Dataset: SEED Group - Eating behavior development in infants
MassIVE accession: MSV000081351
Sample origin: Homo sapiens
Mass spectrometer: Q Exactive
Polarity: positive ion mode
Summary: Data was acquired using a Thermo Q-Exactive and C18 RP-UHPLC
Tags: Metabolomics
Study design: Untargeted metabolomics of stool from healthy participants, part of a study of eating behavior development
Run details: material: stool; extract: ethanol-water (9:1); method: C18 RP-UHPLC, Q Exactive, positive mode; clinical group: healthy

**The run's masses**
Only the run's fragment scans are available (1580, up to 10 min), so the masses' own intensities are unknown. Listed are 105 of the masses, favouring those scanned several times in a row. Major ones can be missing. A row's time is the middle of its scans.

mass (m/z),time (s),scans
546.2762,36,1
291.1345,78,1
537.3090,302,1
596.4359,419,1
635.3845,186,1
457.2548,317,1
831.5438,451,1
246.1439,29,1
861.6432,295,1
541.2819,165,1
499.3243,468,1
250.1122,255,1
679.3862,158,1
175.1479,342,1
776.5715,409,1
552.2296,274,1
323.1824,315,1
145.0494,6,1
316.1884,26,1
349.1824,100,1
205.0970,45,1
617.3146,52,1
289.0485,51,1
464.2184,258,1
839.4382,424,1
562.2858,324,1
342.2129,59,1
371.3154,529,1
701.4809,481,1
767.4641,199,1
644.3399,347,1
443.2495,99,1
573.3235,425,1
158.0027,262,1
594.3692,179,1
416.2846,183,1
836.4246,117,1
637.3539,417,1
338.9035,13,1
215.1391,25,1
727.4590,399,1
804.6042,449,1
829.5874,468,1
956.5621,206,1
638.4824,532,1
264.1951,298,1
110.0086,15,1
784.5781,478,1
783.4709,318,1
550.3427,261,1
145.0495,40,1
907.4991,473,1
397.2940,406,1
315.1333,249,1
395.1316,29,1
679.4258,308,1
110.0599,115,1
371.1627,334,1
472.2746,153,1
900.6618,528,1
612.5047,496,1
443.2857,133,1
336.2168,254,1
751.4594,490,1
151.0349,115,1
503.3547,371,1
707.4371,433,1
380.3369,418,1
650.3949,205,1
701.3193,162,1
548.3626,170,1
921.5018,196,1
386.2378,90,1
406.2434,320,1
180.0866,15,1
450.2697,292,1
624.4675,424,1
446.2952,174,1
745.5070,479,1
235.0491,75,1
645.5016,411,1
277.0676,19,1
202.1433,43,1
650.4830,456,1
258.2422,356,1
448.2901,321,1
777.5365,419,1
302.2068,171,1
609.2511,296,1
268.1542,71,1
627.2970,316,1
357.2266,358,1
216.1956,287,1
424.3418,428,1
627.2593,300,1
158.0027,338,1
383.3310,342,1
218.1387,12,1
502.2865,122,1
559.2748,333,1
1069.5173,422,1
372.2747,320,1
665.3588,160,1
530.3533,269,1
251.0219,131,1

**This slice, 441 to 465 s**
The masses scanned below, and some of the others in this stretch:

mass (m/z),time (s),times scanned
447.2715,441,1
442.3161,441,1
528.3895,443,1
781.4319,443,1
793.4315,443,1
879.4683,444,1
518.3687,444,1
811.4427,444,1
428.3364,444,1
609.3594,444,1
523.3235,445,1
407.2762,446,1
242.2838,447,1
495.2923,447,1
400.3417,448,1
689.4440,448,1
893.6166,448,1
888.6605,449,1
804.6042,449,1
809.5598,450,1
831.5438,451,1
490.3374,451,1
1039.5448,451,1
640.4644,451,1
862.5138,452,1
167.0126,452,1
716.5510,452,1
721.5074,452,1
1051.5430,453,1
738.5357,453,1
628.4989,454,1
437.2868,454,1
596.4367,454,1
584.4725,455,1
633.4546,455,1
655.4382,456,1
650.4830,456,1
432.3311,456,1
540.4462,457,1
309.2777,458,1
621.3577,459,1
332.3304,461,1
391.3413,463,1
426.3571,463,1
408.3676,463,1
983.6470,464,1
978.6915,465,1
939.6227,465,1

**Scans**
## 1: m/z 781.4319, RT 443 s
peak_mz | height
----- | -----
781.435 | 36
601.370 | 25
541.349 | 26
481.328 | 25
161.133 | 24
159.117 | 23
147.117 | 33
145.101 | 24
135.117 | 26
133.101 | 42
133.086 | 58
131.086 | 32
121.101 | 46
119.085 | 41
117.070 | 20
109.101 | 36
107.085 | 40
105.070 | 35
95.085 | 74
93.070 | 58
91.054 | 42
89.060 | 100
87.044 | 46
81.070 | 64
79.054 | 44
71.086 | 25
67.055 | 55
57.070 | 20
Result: Level 4: C41H64O14 | [M+H]+.
Assigned peaks: 57.070 C4H9+; 67.055 C5H7+; 71.086 C5H11+; 79.054 C6H7+; 81.070 C6H9+; 87.044 C4H7O2+; 89.060 C4H9O2+; 91.054 C7H7+; 93.070 C7H9+; 95.085 C7H11+; 105.070 C8H9+; 107.085 C8H11+; 109.101 C8H13+; 117.070 C9H9+; 119.085 C9H11+; 121.101 C9H13+; 131.086 C10H11+; 135.117 C10H15+; 145.101 C11H13+; 147.117 C11H15+; 159.117 C12H15+; 161.133 C12H17+; 781.435 C41H65O14+ (precursor)

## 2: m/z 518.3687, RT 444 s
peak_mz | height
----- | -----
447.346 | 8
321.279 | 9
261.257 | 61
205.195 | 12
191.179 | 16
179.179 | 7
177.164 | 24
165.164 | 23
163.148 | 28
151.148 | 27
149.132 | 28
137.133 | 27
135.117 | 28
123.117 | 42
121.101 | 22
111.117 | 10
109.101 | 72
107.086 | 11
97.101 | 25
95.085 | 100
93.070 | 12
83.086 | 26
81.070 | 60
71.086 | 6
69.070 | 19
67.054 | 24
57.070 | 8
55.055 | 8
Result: C27H52NO8+; most likely C27H48O8 as [M+NH4]+. No structure assigned. Confidence 0.95. Likely class: Carboxylic acids and derivatives.
Assigned peaks: 55.055 C4H7+; 57.070 C4H9+; 67.054 C5H7+; 69.070 C5H9+; 71.086 C5H11+; 81.070 C6H9+; 83.086 C6H11+; 93.070 C7H9+; 95.085 C7H11+; 97.101 C7H13+; 107.086 C8H11+; 109.101 C8H13+; 111.117 C8H15+; 121.101 C9H13+; 123.117 C9H15+; 135.117 C10H15+; 137.133 C10H17+; 149.132 C11H17+; 151.148 C11H19+; 163.148 C12H19+; 165.164 C12H21+; 177.164 C13H21+; 179.179 C13H23+; 191.179 C14H23+; 205.195 C15H25+; 261.257 C19H33+; 321.279 C21H37O2+

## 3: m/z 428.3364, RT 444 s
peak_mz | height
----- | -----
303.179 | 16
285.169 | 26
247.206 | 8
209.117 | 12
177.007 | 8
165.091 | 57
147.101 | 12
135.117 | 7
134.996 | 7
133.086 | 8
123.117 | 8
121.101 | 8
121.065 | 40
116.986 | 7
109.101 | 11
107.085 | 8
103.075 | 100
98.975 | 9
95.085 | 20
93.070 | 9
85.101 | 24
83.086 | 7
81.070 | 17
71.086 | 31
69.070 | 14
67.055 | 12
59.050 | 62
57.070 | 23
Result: Ion formula C24H46NO5+; adduct and structure open. Confidence 1.00.
Assigned peaks: 57.070 C4H9+; 59.050 C3H7O+; 67.055 C5H7+; 69.070 C5H9+; 71.086 C5H11+; 81.070 C6H9+; 83.086 C6H11+; 85.101 C6H13+; 93.070 C7H9+; 95.085 C7H11+; 103.075 C5H11O2+; 107.085 C8H11+; 109.101 C8H13+; 121.065 C8H9O+; 121.101 C9H13+; 123.117 C9H15+; 135.117 C10H15+; 147.101 C7H15O3+; 165.091 C10H13O2+; 209.117 C12H17O3+; 285.169 C15H25O5+

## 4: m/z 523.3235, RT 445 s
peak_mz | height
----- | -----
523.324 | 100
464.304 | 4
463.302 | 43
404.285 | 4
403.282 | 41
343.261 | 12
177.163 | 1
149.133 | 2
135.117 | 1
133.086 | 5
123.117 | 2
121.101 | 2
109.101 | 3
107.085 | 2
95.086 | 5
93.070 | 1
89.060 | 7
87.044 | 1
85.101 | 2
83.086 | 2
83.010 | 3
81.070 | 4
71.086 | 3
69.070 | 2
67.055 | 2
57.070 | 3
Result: Appears at about the same time as scan 2, and the two masses fit one molecule, C27H48O8, as [M+NH4]+ there and [M+Na]+ here. So this ion is probably C27H48NaO8+.
Possible structures for C27H48O8 [M+Na]+ (probability): 12% 2,3-diacetyloxypropyl 12-acetyloxyoctadecanoate, CCCCCCC(CCCCCCCCCCC(=O)OCC(COC(C)=O)OC(C)=O)OC(C)=O; 88% something else
Assigned peaks: 57.070 C4H9+; 69.070 C5H9+; 71.086 C5H11+; 81.070 C6H9+; 83.010 C2H4NaO2+; 83.086 C6H11+; 95.086 C7H11+; 109.101 C8H13+; 121.101 C9H13+; 123.117 C9H15+; 343.261 C21H36NaO2+; 403.282 C23H40NaO4+; 463.302 C25H44NaO6+; 523.324 C27H48NaO8+ (precursor)

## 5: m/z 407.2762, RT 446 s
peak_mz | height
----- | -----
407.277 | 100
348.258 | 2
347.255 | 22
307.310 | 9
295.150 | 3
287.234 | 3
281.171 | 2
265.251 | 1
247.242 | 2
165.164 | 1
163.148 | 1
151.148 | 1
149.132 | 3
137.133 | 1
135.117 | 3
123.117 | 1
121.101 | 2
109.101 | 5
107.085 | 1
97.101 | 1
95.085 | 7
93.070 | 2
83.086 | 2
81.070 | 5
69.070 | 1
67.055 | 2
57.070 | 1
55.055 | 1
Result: C22H40NaO5+; most likely C22H40O5 as [M+Na]+. No structure assigned. Confidence 0.93.
Assigned peaks: 55.055 C4H7+; 67.055 C5H7+; 69.070 C5H9+; 81.070 C6H9+; 83.086 C6H11+; 93.070 C7H9+; 95.085 C7H11+; 107.085 C8H11+; 109.101 C8H13+; 121.101 C9H13+; 123.117 C9H15+; 135.117 C10H15+; 149.132 C11H17+; 247.242 C18H31+; 281.171 C14H26NaO4+; 287.234 C18H32NaO+; 295.150 C14H24NaO5+; 347.255 C20H36NaO3+; 407.277 C22H40NaO5+ (precursor)

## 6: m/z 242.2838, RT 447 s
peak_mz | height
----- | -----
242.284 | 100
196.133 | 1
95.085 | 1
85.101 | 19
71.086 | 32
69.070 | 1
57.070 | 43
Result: Ion formula C16H36N+; adduct and structure open. Confidence 1.00. Likely class: Organonitrogen compounds.
Assigned peaks: 57.070 C4H9+; 71.086 C5H11+; 85.101 C6H13+; 242.284 C16H36N+ (precursor)

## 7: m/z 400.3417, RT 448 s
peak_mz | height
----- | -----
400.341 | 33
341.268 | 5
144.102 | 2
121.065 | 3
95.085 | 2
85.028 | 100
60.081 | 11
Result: Ion formula C23H46NO4+; adduct and structure open. Confidence 1.00. Likely class: Fatty Acyls.
Assigned peaks: 60.081 C3H10N+; 85.028 C4H5O2+; 341.268 C20H37O4+; 400.341 C23H46NO4+ (precursor)

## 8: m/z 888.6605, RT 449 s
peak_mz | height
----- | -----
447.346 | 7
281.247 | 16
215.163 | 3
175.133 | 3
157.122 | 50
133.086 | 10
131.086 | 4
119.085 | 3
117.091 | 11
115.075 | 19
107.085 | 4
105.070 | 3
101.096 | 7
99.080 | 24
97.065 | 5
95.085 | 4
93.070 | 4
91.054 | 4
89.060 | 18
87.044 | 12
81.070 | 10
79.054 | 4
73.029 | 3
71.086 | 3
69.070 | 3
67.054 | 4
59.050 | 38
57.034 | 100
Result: Tentative composition C45H94NO15+. Confidence 0.55.
Possible structures for C45H90O15 [M+NH4]+ (probability): 10% C=CCOC(C)COC(C)COC(C)COC(C)COC(C)COC(C)COC(C)COC(C)COC(C)COC(C)COC(C)COC(C)COC(C)COC(C)CO (in silico); 90% something else
Assigned peaks: 57.034 C3H5O+; 59.050 C3H7O+; 67.054 C5H7+; 81.070 C6H9+; 87.044 C4H7O2+; 89.060 C4H9O2+; 91.054 C7H7+; 93.070 C7H9+; 95.085 C7H11+; 97.065 C6H9O+; 99.080 C6H11O+; 101.096 C6H13O+; 115.075 C6H11O2+; 117.091 C6H13O2+; 131.086 C10H11+; 157.122 C9H17O2+; 281.247 C18H33O2+; 447.346 C28H47O4+

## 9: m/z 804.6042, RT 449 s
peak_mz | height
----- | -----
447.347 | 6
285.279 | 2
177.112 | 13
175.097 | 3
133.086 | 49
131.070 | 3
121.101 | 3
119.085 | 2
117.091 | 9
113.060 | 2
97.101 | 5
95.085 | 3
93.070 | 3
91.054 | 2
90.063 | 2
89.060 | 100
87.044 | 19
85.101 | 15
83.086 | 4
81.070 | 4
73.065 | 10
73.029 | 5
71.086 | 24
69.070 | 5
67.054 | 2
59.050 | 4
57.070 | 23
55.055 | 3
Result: [M+NH4]+ of C40H82O14; a weak lead is CCCCCCCCCCCCCCOCCOCCOCCOCCOCCOCCOCCOCCOCCOCCOCCOCCOCCO or something close to it. Confidence 0.51. Likely class: Organooxygen compounds.
Assigned peaks: 57.070 C4H9+; 69.070 C5H9+; 71.086 C5H11+; 73.029 C3H5O2+; 73.065 C4H9O+; 83.086 C6H11+; 85.101 C6H13+; 87.044 C4H7O2+; 89.060 C4H9O2+; 97.101 C7H13+; 117.091 C6H13O2+; 177.112 C8H17O4+

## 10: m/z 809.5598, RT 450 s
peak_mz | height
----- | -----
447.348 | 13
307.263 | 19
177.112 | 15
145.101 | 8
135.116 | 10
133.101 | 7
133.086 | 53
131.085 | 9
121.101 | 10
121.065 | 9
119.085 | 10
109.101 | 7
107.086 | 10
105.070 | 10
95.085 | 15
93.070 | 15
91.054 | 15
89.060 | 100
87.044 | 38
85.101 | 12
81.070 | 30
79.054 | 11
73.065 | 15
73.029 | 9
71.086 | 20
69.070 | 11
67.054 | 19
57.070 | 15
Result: Elutes with scan 9, and together they fit one molecule, C40H82O14, as [M+NH4]+ there and [M+Na]+ here. So this ion is probably C40H82NaO14+.
Assigned peaks: 57.070 C4H9+; 67.054 C5H7+; 69.070 C5H9+; 71.086 C5H11+; 73.029 C3H5O2+; 73.065 C4H9O+; 79.054 C6H7+; 81.070 C6H9+; 85.101 C6H13+; 87.044 C4H7O2+; 89.060 C4H9O2+; 91.054 C7H7+; 93.070 C7H9+; 95.085 C7H11+; 105.070 C8H9+; 107.086 C8H11+; 109.101 C8H13+; 119.085 C9H11+; 121.065 C8H9O+; 121.101 C9H13+; 131.085 C10H11+; 135.116 C10H15+; 145.101 C11H13+; 177.112 C8H17O4+; 307.263 C20H35O2+

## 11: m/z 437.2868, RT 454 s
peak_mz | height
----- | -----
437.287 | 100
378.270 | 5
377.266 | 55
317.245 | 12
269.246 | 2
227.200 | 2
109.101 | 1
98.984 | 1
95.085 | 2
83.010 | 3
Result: C23H42NaO6+; most likely C23H42O6 as [M+Na]+. No structure assigned. Confidence 0.99. Likely class: Fatty Acyls.
Possible structures for C23H42O6 [M+Na]+ (probability): 26% methyl 9,10-diacetyloxyoctadecanoate, CCCCCCCCC(OC(C)=O)C(CCCCCCCC(=O)OC)OC(C)=O; 4% methyl 9,13-diacetyloxyoctadecanoate, CCCCCC(CCCC(CCCCCCCC(=O)OC)OC(C)=O)OC(C)=O; 70% something else
Assigned peaks: 83.010 C2H4NaO2+; 227.200 C14H27O2+; 317.245 C19H34NaO2+; 377.266 C21H38NaO4+; 437.287 C23H42NaO6+ (precursor)

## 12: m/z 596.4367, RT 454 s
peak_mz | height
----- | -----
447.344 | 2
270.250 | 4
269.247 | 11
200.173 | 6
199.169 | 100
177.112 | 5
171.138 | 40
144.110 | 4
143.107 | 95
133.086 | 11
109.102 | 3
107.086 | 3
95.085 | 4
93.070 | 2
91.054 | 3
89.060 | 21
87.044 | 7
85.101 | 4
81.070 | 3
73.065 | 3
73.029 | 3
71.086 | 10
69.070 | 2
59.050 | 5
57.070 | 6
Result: C30H62NO10+; most likely C30H58O10 as [M+NH4]+. No structure assigned. Confidence 0.97.
Possible structures for C30H58O10 [M+NH4]+ (probability): 48% CCCCCCCCCC(=O)OCCOCCOCCOCCOCCOCCOCCOC(=O)CCCCC; 15% CCCCCCCC(=O)OCCOCCOCCOCCOCCOCCOCCOC(=O)CCCCCCC; 5% CCCCC(CC)C(=O)OCCOCCOCCOCCOCCOCCOCCOC(=O)C(CC)CCCC; 5% CCCCCCCC(=O)OCCOCCOCCOCCOCCOCCOCCOC(=O)C(CC)CCCC; 27% something else
Assigned peaks: 57.070 C4H9+; 59.050 C3H7O+; 71.086 C5H11+; 85.101 C6H13+; 87.044 C4H7O2+; 89.060 C4H9O2+; 95.085 C7H11+; 143.107 C8H15O2+; 171.138 C10H19O2+; 177.112 C8H17O4+; 199.169 C12H23O2+; 269.247 C17H33O2+

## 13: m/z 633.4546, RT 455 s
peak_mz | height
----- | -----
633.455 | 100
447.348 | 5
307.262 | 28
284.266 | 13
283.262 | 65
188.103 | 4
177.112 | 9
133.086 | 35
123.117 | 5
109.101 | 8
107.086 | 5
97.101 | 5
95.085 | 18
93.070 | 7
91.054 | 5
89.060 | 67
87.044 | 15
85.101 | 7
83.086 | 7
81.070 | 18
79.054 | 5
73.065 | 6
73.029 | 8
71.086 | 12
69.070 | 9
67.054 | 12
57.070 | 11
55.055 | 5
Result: C32H66NaO10+; most likely C32H66O10 as [M+Na]+. No structure assigned. Confidence 0.92. Likely class: Organooxygen compounds. Another ion of the same compound would help confirm this.
Assigned peaks: 55.055 C4H7+; 57.070 C4H9+; 67.054 C5H7+; 69.070 C5H9+; 71.086 C5H11+; 73.029 C3H5O2+; 73.065 C4H9O+; 79.054 C6H7+; 81.070 C6H9+; 83.086 C6H11+; 85.101 C6H13+; 87.044 C4H7O2+; 89.060 C4H9O2+; 91.054 C7H7+; 93.070 C7H9+; 95.085 C7H11+; 97.101 C7H13+; 107.086 C8H11+; 109.101 C8H13+; 123.117 C9H15+; 177.112 C8H17O4+; 283.262 C18H35O2+; 307.262 C20H35O2+; 633.455 C32H66NaO10+ (precursor)

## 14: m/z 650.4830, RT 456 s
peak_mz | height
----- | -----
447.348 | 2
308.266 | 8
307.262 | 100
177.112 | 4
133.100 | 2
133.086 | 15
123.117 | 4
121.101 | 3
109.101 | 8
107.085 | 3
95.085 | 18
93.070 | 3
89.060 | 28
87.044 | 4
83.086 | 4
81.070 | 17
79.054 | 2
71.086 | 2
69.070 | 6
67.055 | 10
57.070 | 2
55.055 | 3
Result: C34H68NO10+; most likely C34H64O10 as [M+NH4]+. No structure assigned. Confidence 0.92. Likely class: Fatty Acyls.
Possible structures for C34H64O10 [M+NH4]+ (probability): 19% CCCCCC=CCC=CCCCCCCCC(=O)OCCOCCOCCOCCOCCOCCOCCOCCO (in silico); 81% something else
Assigned peaks: 67.055 C5H7+; 69.070 C5H9+; 81.070 C6H9+; 87.044 C4H7O2+; 95.085 C7H11+; 109.101 C8H13+; 307.262 C20H35O2+

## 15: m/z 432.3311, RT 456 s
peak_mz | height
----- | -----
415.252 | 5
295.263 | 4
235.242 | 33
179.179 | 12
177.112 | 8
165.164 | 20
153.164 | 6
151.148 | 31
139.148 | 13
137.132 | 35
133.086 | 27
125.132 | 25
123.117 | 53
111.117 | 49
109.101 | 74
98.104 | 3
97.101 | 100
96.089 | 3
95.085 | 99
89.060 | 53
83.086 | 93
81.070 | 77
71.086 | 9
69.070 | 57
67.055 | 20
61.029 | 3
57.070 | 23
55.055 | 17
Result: Appears at about the same time as scan 11, and together they fit one molecule, C23H42O6, as [M+Na]+ there and [M+NH4]+ here. That would make the ion C23H46NO6+.
Assigned peaks: 55.055 C4H7+; 57.070 C4H9+; 67.055 C5H7+; 69.070 C5H9+; 71.086 C5H11+; 81.070 C6H9+; 83.086 C6H11+; 95.085 C7H11+; 97.101 C7H13+; 109.101 C8H13+; 111.117 C8H15+; 123.117 C9H15+; 125.132 C9H17+; 137.132 C10H17+; 139.148 C10H19+; 151.148 C11H19+; 153.164 C11H21+; 165.164 C12H21+; 179.179 C13H23+; 235.242 C17H31+; 295.263 C19H35O2+

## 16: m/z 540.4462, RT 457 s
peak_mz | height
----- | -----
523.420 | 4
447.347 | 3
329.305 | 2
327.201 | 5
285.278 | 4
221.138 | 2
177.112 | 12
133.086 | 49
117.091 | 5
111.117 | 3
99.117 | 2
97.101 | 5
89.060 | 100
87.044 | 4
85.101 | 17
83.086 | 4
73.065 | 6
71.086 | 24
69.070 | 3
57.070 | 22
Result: C28H62NO8+; most likely C28H58O8 as [M+NH4]+. No structure assigned. Confidence 0.98. Likely class: Organooxygen compounds.
Possible structures for C28H58O8 [M+NH4]+ (probability): 48% CCCCCCCCCCCCCCOCCOCCOCCOCCOCCOCCOCCO; 52% something else
Assigned peaks: 57.070 C4H9+; 71.086 C5H11+; 73.065 C4H9O+; 83.086 C6H11+; 85.101 C6H13+; 97.101 C7H13+; 117.091 C6H13O2+; 327.201 C14H31O8+; 523.420 C28H59O8+

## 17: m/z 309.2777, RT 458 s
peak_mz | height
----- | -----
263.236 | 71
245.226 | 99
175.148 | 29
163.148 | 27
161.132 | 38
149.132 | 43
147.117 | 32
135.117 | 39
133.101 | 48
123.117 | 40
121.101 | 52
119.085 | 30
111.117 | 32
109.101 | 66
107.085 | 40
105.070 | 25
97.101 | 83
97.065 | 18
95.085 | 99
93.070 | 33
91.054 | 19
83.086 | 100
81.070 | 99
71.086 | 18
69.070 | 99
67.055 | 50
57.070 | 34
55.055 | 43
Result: C20H37O2+; most likely C20H36O2 as [M+H]+. No structure assigned. Confidence 0.70. Likely class: Fatty Acyls.
Assigned peaks: 55.055 C4H7+; 57.070 C4H9+; 67.055 C5H7+; 69.070 C5H9+; 71.086 C5H11+; 81.070 C6H9+; 83.086 C6H11+; 91.054 C7H7+; 93.070 C7H9+; 95.085 C7H11+; 97.065 C6H9O+; 97.101 C7H13+; 105.070 C8H9+; 107.085 C8H11+; 109.101 C8H13+; 111.117 C8H15+; 119.085 C9H11+; 121.101 C9H13+; 123.117 C9H15+; 135.117 C10H15+; 147.117 C11H15+; 149.132 C11H17+; 161.132 C12H17+; 163.148 C12H19+; 245.226 C18H29+; 263.236 C18H31O+

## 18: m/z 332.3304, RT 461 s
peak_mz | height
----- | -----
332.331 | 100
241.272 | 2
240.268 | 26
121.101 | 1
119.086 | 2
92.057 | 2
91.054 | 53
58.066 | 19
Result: Benzyl-dimethyl-tetradecylammonium, CCCCCCCCCCCCCC[N+](C)(C)Cc1ccccc1 or a close isomer (C23H42N, [M]+). Confidence 0.97. Likely class: Benzene and substituted derivatives.
Assigned peaks: 58.066 C3H8N+; 91.054 C7H7+; 119.086 C9H11+; 240.268 C16H34N+; 332.331 C23H42N+ (precursor)

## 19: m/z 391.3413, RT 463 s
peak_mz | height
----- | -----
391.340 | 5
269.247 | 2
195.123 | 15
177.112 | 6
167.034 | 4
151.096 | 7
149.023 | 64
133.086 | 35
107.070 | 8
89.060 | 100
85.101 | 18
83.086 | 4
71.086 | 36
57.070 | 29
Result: Ion formula C22H47O5+; adduct and structure open. Confidence 1.00. Likely class: Organooxygen compounds.
Assigned peaks: 57.070 C4H9+; 71.086 C5H11+; 83.086 C6H11+; 85.101 C6H13+; 107.070 C4H11O3+; 151.096 C6H15O4+; 195.123 C8H19O5+; 391.340 C22H47O5+ (precursor)

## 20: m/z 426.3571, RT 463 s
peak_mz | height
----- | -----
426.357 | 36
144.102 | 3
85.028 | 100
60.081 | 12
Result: Ion formula C25H48NO4+; adduct and structure open. Confidence 1.00. Likely class: Fatty Acyls.
Assigned peaks: 60.081 C3H10N+; 85.028 C4H5O2+; 426.357 C25H48NO4+ (precursor)

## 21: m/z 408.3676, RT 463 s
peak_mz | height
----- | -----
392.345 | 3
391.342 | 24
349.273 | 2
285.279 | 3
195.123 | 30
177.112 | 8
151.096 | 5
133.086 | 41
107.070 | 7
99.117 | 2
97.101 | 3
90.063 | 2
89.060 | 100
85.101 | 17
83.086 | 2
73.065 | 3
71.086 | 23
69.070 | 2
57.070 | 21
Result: [M+NH4]+ of C22H46O5; a weak lead is 2-[2-[2-(2-tetradecoxyethoxy)ethoxy]ethoxy]ethanol, CCCCCCCCCCCCCCOCCOCCOCCOCCO or something close to it. Confidence 0.69. Likely class: Organooxygen compounds.
Assigned peaks: 57.070 C4H9+; 71.086 C5H11+; 85.101 C6H13+; 107.070 C4H11O3+; 151.096 C6H15O4+; 195.123 C8H19O5+; 391.342 C22H47O5+

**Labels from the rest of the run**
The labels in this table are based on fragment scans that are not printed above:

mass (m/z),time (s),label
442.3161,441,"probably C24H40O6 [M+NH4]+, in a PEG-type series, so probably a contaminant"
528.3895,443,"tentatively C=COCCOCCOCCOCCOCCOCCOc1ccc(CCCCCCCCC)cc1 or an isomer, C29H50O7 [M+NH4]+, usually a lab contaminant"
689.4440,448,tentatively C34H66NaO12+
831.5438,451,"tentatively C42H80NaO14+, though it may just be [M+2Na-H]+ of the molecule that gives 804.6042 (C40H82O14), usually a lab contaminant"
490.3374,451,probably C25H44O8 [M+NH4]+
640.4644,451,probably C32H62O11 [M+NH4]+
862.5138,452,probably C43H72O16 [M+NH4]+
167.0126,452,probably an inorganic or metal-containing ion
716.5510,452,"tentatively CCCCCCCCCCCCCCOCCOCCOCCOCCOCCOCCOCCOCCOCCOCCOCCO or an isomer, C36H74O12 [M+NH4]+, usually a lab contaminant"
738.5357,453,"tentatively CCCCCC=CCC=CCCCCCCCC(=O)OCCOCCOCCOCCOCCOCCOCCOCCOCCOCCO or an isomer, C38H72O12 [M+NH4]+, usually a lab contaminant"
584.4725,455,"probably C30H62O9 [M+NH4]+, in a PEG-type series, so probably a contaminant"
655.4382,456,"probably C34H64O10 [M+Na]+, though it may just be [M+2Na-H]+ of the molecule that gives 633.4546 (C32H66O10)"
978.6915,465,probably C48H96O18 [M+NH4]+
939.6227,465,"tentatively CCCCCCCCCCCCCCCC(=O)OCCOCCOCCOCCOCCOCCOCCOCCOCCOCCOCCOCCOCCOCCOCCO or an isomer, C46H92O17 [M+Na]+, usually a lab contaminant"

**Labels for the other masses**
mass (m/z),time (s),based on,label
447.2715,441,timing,"probably [M+Na]+ of the molecule that gives 442.3161 (C24H40O6), in a PEG-type series, so probably a contaminant"
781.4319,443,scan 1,probably C41H64O14 [M+H]+
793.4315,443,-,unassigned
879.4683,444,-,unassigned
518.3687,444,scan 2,probably C27H48O8 [M+NH4]+
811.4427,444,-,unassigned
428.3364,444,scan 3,C24H46NO5+
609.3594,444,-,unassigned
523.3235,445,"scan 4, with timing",probably [M+Na]+ of the molecule that gives 518.3687 (C27H48O8)
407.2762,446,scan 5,probably C22H40O5 [M+Na]+
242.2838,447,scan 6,C16H36N+
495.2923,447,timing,probably [M+Na]+ of the molecule that gives 490.3374 (C25H44O8)
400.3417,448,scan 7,C23H46NO4+
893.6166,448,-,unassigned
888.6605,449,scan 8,tentatively C45H94NO15+
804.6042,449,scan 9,"tentatively CCCCCCCCCCCCCCOCCOCCOCCOCCOCCOCCOCCOCCOCCOCCOCCOCCOCCO or an isomer, C40H82O14 [M+NH4]+, usually a lab contaminant"
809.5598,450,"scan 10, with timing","probably [M+Na]+ of the molecule that gives 804.6042 (C40H82O14), usually a lab contaminant"
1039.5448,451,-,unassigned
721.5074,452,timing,"probably [M+Na]+ of the molecule that gives 716.5510 (C36H74O12), usually a lab contaminant"
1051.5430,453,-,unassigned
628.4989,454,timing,probably [M+NH4]+ of the molecule that gives 633.4546 (C32H66O10)
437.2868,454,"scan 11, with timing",probably [M+Na]+ of the molecule that gives 432.3311 (C23H42O6)
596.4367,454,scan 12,probably C30H58O10 [M+NH4]+
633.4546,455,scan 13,probably C32H66O10 [M+Na]+
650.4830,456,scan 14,probably C34H64O10 [M+NH4]+
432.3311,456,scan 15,probably C23H42O6 [M+NH4]+
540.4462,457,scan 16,"probably C28H58O8 [M+NH4]+, in a PEG-type series, so probably a contaminant"
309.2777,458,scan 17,probably C20H36O2 [M+H]+
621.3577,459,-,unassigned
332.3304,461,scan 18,"Benzyl-dimethyl-tetradecylammonium or an isomer, C23H42N [M]+, usually a lab contaminant"
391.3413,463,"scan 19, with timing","probably [M+H]+ of the molecule that gives 408.3676 (C22H46O5), usually a lab contaminant"
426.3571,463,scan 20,C25H48NO4+
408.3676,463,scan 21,"tentatively 2-[2-[2-(2-tetradecoxyethoxy)ethoxy]ethoxy]ethanol or an isomer, C22H46O5 [M+NH4]+, usually a lab contaminant"
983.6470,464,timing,probably [M+Na]+ of the molecule that gives 978.6915 (C48H96O18)

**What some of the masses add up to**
- At 441 s, 2 masses probably come from one molecule, C24H40O6, in a PEG-type series, so probably a contaminant: 442.3161 [M+NH4]+ and 447.2715 [M+Na]+.
- At 444 s, 2 masses probably come from one molecule, C27H48O8: 518.3687 [M+NH4]+ and 523.3235 [M+Na]+.
- At 449 s, 2 masses probably come from one molecule, tentatively CCCCCCCCCCCCCCOCCOCCOCCOCCOCCOCCOCCOCCOCCOCCOCCOCCOCCO or an isomer (C40H82O14), usually a lab contaminant: 804.6042 [M+NH4]+ and 809.5598 [M+Na]+.
- At 451 s, 2 masses probably come from one molecule, C25H44O8: 490.3374 [M+NH4]+ and 495.2923 [M+Na]+.
- At 452 s, 2 masses probably come from one molecule, tentatively CCCCCCCCCCCCCCOCCOCCOCCOCCOCCOCCOCCOCCOCCOCCOCCO or an isomer (C36H74O12), usually a lab contaminant: 716.5510 [M+NH4]+ and 721.5074 [M+Na]+.
- At 455 s, 2 masses probably come from one molecule, C32H66O10: 633.4546 [M+Na]+ and 628.4989 [M+NH4]+.
- At 456 s, 2 masses probably come from one molecule, C23H42O6: 432.3311 [M+NH4]+ and 437.2868 [M+Na]+.
- At 463 s, 2 masses probably come from one molecule, tentatively 2-[2-[2-(2-tetradecoxyethoxy)ethoxy]ethoxy]ethanol or an isomer (C22H46O5), usually a lab contaminant: 408.3676 [M+NH4]+ and 391.3413 [M+H]+.
- At 465 s, 2 masses probably come from one molecule, C48H96O18: 978.6915 [M+NH4]+ and 983.6470 [M+Na]+.